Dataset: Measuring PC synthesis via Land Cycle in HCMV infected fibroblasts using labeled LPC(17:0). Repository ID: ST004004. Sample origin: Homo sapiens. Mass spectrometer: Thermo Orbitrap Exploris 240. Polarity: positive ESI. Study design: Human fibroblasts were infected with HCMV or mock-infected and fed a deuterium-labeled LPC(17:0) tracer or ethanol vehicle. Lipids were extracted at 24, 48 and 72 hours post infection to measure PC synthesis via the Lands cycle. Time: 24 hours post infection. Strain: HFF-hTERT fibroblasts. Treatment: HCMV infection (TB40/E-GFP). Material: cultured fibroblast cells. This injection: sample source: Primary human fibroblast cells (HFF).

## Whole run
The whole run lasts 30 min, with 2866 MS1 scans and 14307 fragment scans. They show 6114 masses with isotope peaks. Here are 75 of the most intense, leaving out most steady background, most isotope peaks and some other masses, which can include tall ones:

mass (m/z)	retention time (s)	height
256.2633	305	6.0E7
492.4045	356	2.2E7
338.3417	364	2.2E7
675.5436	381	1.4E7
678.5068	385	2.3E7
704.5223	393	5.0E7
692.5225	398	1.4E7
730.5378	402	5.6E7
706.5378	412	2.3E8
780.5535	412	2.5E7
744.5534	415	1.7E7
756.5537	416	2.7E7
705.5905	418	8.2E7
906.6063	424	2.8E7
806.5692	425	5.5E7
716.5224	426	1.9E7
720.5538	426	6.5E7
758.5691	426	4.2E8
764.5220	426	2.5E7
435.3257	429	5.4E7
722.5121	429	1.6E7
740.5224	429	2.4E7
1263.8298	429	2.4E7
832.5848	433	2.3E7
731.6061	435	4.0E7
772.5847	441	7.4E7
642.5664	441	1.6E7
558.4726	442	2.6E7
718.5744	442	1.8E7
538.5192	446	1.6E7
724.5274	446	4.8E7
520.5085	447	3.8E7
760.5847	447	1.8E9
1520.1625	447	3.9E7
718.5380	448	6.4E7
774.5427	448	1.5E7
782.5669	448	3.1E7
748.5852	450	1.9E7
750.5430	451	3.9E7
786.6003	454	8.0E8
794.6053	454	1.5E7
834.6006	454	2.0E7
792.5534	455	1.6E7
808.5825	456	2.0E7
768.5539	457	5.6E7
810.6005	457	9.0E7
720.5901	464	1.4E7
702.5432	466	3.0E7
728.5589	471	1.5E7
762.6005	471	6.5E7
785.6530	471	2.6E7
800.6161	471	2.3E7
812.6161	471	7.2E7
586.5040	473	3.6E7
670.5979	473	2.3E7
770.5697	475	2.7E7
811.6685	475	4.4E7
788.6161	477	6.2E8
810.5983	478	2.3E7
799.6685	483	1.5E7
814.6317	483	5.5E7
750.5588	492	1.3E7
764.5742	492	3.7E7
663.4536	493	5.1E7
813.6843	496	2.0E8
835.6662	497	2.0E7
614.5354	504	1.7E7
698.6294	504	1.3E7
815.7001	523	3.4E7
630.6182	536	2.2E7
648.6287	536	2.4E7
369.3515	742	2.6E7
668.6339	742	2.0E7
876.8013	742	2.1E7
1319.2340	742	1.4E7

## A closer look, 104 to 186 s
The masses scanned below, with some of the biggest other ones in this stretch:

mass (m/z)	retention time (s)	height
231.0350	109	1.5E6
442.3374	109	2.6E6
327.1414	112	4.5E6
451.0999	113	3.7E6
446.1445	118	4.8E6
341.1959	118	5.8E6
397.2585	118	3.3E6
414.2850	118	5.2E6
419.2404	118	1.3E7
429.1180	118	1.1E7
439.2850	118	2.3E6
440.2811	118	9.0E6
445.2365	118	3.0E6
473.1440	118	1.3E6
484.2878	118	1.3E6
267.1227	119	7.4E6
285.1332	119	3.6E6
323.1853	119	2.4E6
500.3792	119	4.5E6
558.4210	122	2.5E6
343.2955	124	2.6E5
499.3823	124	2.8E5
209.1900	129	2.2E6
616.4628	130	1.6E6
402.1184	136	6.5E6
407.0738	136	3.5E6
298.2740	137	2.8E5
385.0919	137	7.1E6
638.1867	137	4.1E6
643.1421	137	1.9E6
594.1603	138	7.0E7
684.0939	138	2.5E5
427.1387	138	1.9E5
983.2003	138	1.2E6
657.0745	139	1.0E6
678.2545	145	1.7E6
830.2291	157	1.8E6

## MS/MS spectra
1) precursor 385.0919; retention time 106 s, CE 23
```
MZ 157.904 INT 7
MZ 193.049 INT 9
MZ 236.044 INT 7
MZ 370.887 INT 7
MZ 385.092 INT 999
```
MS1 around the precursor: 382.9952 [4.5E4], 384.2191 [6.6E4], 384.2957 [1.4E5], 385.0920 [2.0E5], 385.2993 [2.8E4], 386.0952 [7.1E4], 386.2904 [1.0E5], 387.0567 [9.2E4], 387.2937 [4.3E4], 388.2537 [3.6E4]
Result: Ion formula probably C20H17O8+. A better scan would help confirm this.

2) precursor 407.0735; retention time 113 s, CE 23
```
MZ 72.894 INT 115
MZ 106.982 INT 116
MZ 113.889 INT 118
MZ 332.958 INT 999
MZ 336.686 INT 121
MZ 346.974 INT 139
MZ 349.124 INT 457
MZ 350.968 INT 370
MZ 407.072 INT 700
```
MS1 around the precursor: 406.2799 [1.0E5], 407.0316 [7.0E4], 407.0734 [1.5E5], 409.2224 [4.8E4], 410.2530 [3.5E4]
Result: Ion formula probably C20H16NaO8+. This ion alone may not settle the call. Some main peaks are unassigned, so the spectrum may be mixed.

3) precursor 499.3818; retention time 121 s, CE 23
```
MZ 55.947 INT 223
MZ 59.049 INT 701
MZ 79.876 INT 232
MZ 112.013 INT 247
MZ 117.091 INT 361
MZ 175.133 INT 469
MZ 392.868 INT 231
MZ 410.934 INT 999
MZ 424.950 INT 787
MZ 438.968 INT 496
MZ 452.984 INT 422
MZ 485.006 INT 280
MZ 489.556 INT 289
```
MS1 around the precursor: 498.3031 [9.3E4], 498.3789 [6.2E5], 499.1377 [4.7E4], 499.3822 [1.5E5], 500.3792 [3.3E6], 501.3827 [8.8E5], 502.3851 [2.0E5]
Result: Unknown.

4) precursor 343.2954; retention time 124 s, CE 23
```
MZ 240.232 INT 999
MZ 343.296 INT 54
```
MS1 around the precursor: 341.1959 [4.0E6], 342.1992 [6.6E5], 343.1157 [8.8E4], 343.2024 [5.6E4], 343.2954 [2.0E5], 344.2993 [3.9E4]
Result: Composition C19H39N2O3+; not identified further. A better scan would help confirm this. (p = 0.98).
Assigned peaks: 343.296 = C19H39N2O3+ (precursor); 240.232 = C15H30NO+

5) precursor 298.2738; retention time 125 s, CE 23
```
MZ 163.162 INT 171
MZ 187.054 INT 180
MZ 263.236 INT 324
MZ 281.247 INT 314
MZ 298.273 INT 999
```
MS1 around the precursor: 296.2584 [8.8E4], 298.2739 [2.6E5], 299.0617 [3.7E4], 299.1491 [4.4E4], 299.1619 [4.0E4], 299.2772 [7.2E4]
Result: Composition C18H36NO2+; not identified further. (p = 1.00).
Assigned peaks: 298.273 = C18H36NO2+ (precursor); 281.247 = C18H33O2+ (NH3 lost); 263.236 = C18H31O+ (H2O + NH3 lost)

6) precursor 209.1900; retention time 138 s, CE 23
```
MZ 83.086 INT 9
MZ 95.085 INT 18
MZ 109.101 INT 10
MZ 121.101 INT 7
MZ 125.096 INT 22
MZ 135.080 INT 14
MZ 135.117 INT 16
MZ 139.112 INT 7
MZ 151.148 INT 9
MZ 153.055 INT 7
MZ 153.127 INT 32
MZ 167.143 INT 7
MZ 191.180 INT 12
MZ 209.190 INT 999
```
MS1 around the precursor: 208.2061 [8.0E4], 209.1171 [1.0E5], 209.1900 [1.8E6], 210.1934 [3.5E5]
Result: Composition C14H25O+; not identified further. (p = 1.00).
Assigned peaks: 209.190 = C14H25O+ (precursor); 191.180 = C14H23+ (H2O lost); 167.143 = C11H19O+ (C3H6 lost); 153.127 = C10H17O+ (C4H8 lost); 151.148 = C11H19+ (C3H6O lost); 139.112 = C9H15O+ (C5H10 lost); 135.117 = C10H15+ (C4H10O lost); 125.096 = C8H13O+ (C6H12 lost); 121.101 = C9H13+ (C5H12O lost); 109.101 = C8H13+; 95.085 = C7H11+; 83.086 = C6H11+

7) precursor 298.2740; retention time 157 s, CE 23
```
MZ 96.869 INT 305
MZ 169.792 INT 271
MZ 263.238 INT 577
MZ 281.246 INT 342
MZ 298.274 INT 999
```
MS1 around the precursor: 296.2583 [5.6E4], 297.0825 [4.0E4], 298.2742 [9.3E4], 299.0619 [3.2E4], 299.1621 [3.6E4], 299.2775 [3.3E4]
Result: Composition C18H36NO2+; not identified further. (p = 1.00).
Assigned peaks: 298.274 = C18H36NO2+ (precursor); 281.246 = C18H33O2+ (NH3 lost); 263.238 = C18H31O+ (H2O + NH3 lost)

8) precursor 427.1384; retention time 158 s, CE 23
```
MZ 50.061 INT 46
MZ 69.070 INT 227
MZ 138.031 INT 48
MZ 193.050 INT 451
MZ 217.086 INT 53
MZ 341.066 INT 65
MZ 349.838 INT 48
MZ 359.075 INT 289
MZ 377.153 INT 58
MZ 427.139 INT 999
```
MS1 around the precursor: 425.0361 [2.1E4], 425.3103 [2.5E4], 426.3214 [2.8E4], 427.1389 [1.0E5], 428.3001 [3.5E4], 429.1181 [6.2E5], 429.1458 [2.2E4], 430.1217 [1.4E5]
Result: Ion formula probably C23H23O8+. (p = 0.83).
Assigned peaks: 427.139 = C23H23O8+ (precursor); 359.075 = C18H15O8+ (C5H8 lost); 341.066 = C18H13O7+ (C5H10O lost); 217.086 = C13H13O3+; 193.050 = C10H9O4+; 138.031 = C7H6O3+•; 69.070 = C5H9+

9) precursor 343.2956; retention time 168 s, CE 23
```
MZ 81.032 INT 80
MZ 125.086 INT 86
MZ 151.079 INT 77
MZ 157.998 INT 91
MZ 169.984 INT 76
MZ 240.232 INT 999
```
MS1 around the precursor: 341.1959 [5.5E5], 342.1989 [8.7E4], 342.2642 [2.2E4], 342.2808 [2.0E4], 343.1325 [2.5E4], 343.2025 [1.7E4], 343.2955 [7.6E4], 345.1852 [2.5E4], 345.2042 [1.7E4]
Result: Composition C19H39N2O3+; not identified further. (p = 0.99). Class: Carboxylic acids and derivatives.
Assigned peaks: 240.232 = C15H30NO+

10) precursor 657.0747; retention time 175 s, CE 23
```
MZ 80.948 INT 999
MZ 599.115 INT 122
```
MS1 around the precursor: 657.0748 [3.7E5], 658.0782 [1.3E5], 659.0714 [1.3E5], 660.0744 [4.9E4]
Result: Reads as inorganic or metal-containing ion. (p = 0.65)

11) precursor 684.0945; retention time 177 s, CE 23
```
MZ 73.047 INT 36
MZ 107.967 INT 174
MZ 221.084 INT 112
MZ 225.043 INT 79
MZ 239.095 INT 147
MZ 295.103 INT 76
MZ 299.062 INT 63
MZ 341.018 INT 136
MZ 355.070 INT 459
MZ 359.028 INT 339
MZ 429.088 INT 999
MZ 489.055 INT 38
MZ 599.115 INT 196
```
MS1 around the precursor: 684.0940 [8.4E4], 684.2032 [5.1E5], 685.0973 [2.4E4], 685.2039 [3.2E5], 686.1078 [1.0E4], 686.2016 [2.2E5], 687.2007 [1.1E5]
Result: Reads as siloxane background ion. (p = 0.95) The spectrum may be mixed.

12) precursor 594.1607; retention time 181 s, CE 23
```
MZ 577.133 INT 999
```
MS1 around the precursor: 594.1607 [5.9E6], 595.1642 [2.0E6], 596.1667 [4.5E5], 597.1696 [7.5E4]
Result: Ion formula probably C30H28NO12+. (p = 0.52).
Assigned peaks: 577.133 = C30H25O12+ (NH3 lost)

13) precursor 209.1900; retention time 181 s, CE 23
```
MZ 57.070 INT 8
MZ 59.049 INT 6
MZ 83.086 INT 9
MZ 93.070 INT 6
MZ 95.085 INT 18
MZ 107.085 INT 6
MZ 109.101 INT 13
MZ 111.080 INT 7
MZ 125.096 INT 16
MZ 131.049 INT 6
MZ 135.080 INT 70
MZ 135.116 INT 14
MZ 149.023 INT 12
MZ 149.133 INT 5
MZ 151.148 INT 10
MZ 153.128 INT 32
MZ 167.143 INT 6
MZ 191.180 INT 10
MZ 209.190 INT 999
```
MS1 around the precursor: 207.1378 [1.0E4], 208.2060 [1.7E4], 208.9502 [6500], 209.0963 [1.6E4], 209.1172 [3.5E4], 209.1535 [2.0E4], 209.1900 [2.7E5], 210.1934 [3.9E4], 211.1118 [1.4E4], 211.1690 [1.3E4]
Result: Composition C14H25O+; not identified further. (p = 1.00).
Assigned peaks: 209.190 = C14H25O+ (precursor); 191.180 = C14H23+ (H2O lost); 167.143 = C11H19O+ (C3H6 lost); 153.128 = C10H17O+ (C4H8 lost); 151.148 = C11H19+ (C3H6O lost); 149.133 = C11H17+ (C3H8O lost); 135.116 = C10H15+ (C4H10O lost); 125.096 = C8H13O+ (C6H12 lost); 111.080 = C7H11O+ (C7H14 lost); 109.101 = C8H13+; 107.085 = C8H11+; 95.085 = C7H11+; 93.070 = C7H9+; 83.086 = C6H11+; 59.049 = C3H7O+; 57.070 = C4H9+

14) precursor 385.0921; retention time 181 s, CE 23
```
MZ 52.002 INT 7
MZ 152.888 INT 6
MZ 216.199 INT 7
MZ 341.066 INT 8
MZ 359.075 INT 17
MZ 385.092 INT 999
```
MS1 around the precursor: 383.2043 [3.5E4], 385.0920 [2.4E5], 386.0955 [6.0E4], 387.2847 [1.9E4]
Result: This mass peaks at the same time as that of scan 2, and together they fit one molecule, C20H16O8, as [M+Na]+ there and [M+H]+ here. The ion is then C20H17O8+.
Assigned peaks: 385.092 = C20H17O8+ (precursor); 359.075 = C18H15O8+ (C2H2 lost); 341.066 = C18H13O7+ (C2H4O lost)

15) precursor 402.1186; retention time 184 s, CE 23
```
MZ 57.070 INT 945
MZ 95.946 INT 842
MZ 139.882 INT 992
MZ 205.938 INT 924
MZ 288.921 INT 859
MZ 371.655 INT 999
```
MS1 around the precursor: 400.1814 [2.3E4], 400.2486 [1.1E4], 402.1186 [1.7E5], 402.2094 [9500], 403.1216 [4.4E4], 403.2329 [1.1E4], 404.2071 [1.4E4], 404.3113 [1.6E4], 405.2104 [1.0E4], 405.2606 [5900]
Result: This mass peaks at the same time as that of scan 2, and the two masses fit one molecule, C20H16O8, as [M+Na]+ there and [M+NH4]+ here. That would make the ion C20H20NO8+.

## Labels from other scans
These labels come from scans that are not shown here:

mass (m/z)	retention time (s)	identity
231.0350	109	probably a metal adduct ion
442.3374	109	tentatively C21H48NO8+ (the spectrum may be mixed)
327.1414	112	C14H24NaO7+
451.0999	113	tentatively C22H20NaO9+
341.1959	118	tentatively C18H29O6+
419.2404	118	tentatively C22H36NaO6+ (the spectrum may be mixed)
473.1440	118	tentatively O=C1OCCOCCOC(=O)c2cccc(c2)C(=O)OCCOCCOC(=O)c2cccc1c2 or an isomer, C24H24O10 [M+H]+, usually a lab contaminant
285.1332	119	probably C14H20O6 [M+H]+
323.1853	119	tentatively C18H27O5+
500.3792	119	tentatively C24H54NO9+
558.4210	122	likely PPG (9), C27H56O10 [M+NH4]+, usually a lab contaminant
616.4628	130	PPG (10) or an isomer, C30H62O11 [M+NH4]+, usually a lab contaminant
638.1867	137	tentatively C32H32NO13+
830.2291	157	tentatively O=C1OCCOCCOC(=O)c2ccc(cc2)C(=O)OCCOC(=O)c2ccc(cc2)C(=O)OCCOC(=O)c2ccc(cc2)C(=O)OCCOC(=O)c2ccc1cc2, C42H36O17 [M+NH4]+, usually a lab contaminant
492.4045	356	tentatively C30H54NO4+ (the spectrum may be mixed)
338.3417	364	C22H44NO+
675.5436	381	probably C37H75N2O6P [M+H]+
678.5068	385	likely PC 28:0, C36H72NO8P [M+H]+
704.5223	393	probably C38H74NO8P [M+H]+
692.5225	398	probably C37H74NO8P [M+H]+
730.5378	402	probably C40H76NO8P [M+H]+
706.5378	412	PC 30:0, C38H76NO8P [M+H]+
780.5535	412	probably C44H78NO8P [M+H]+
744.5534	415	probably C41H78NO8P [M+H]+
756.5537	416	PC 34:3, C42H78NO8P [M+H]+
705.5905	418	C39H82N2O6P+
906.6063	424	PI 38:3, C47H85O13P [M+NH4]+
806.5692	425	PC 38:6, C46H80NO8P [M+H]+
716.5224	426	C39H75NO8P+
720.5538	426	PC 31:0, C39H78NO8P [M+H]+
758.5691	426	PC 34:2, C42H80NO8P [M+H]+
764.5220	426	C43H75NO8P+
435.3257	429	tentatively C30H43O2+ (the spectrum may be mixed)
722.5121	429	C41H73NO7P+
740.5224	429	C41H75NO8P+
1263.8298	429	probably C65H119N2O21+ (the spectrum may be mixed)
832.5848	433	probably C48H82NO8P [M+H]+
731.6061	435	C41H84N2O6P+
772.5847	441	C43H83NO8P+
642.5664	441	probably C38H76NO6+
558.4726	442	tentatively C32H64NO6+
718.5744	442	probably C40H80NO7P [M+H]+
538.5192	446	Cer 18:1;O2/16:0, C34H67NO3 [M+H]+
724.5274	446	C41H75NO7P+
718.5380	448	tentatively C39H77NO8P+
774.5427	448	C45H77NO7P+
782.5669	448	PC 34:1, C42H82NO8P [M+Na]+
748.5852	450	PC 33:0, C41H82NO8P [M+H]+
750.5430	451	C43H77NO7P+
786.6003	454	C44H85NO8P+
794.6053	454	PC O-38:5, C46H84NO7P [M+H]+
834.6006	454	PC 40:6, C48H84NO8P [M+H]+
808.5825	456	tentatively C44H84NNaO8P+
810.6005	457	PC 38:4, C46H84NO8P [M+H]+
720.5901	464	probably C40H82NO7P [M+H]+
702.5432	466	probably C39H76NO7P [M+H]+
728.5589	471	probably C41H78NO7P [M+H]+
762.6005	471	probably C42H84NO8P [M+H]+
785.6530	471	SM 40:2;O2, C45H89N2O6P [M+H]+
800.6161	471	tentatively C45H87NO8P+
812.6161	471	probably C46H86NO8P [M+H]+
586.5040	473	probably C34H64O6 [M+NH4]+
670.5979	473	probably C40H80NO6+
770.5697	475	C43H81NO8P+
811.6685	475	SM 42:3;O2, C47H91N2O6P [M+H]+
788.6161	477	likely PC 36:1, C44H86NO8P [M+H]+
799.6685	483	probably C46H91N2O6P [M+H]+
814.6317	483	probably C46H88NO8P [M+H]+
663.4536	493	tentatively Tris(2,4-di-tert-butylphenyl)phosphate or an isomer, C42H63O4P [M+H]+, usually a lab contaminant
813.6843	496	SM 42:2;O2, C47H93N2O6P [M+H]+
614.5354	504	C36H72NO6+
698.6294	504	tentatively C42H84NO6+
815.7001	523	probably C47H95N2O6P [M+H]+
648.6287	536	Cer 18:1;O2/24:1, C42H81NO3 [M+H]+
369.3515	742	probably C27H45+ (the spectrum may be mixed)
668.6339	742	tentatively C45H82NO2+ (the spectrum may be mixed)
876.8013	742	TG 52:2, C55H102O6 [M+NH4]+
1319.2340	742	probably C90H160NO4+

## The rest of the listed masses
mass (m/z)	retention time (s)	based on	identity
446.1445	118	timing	probably [M+NH4]+ of the molecule that gives 451.0999 (tentatively C22H20O9)
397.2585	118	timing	probably [M+H]+ of the molecule that gives 419.2404 (tentatively C22H36O6)
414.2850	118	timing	probably [M+NH4]+ of the molecule that gives 419.2404 (tentatively C22H36O6)
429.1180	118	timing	probably [M+H]+ of the molecule that gives 451.0999 (tentatively C22H20O9)
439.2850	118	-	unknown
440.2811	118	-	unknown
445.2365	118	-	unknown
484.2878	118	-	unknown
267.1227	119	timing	probably [M+H-H2O]+ of the molecule that gives 285.1332 (C14H20O6)
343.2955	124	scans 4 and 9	probably C19H39N2O3+
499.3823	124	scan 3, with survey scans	probably an isotope peak of 498.3787
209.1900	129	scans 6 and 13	C14H25O+
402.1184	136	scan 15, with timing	probably [M+NH4]+ of the molecule that gives 407.0738 (tentatively C20H16O8)
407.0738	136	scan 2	tentatively C20H16NaO8+ (the spectrum may be mixed), which with 385.0919 and 402.1184 fits [M+Na]+ of C20H16O8
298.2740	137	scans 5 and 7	C18H36NO2+
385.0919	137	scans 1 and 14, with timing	probably [M+H]+ of the molecule that gives 407.0738 (tentatively C20H16O8)
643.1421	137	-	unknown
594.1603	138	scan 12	tentatively C30H28NO12+
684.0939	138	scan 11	probably a siloxane background ion
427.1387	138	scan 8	tentatively C23H23O8+
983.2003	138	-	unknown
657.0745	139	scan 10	probably an inorganic or metal-containing ion
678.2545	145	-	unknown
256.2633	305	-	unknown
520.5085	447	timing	probably [M+H-H2O]+ of the molecule that gives 538.5192 (Cer 18:1;O2/16:0)
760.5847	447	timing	probably [M+H]+ of the molecule that gives 782.5669 (PC 34:1)
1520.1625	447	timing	probably [2M+H]+ of the molecule that gives 782.5669 (PC 34:1)
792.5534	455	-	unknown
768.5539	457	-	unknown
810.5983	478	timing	probably [M+Na]+ of the molecule that gives 788.6161 (likely PC 36:1)
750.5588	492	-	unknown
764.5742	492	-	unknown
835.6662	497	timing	probably [M+Na]+ of the molecule that gives 813.6843 (SM 42:2;O2)
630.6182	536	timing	probably [M+H-H2O]+ of the molecule that gives 648.6287 (Cer 18:1;O2/24:1)

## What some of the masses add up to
- At 113 s, 3 masses probably come from one molecule, C22H20O9: 451.0999 [M+Na]+, 429.1180 [M+H]+ and 446.1445 [M+NH4]+.
- At 118 s, 3 masses probably come from one molecule, C22H36O6: 419.2404 [M+Na]+, 397.2585 [M+H]+ and 414.2850 [M+NH4]+.
- At 119 s, 2 masses probably come from one molecule, C14H20O6: 285.1332 [M+H]+ and 267.1227 [M+H-H2O]+.
- At 136 s, 3 masses probably come from one molecule, C20H16O8: 407.0738 [M+Na]+, 385.0919 [M+H]+ and 402.1184 [M+NH4]+.
- At 446 s, 2 masses probably come from one molecule, Cer 18:1;O2/16:0 (C34H67NO3): 538.5192 [M+H]+ and 520.5085 [M+H-H2O]+.
- At 448 s, 3 masses probably come from one molecule, PC 34:1 (C42H82NO8P): 782.5669 [M+Na]+, 760.5847 [M+H]+ and 1520.1625 [2M+H]+.
- At 477 s, 2 masses probably come from one molecule, likely PC 36:1 (C44H86NO8P): 788.6161 [M+H]+ and 810.5983 [M+Na]+.
- At 496 s, 2 masses probably come from one molecule, SM 42:2;O2 (C47H93N2O6P): 813.6843 [M+H]+ and 835.6662 [M+Na]+.
- At 536 s, 2 masses probably come from one molecule, Cer 18:1;O2/24:1 (C42H81NO3): 648.6287 [M+H]+ and 630.6182 [M+H-H2O]+.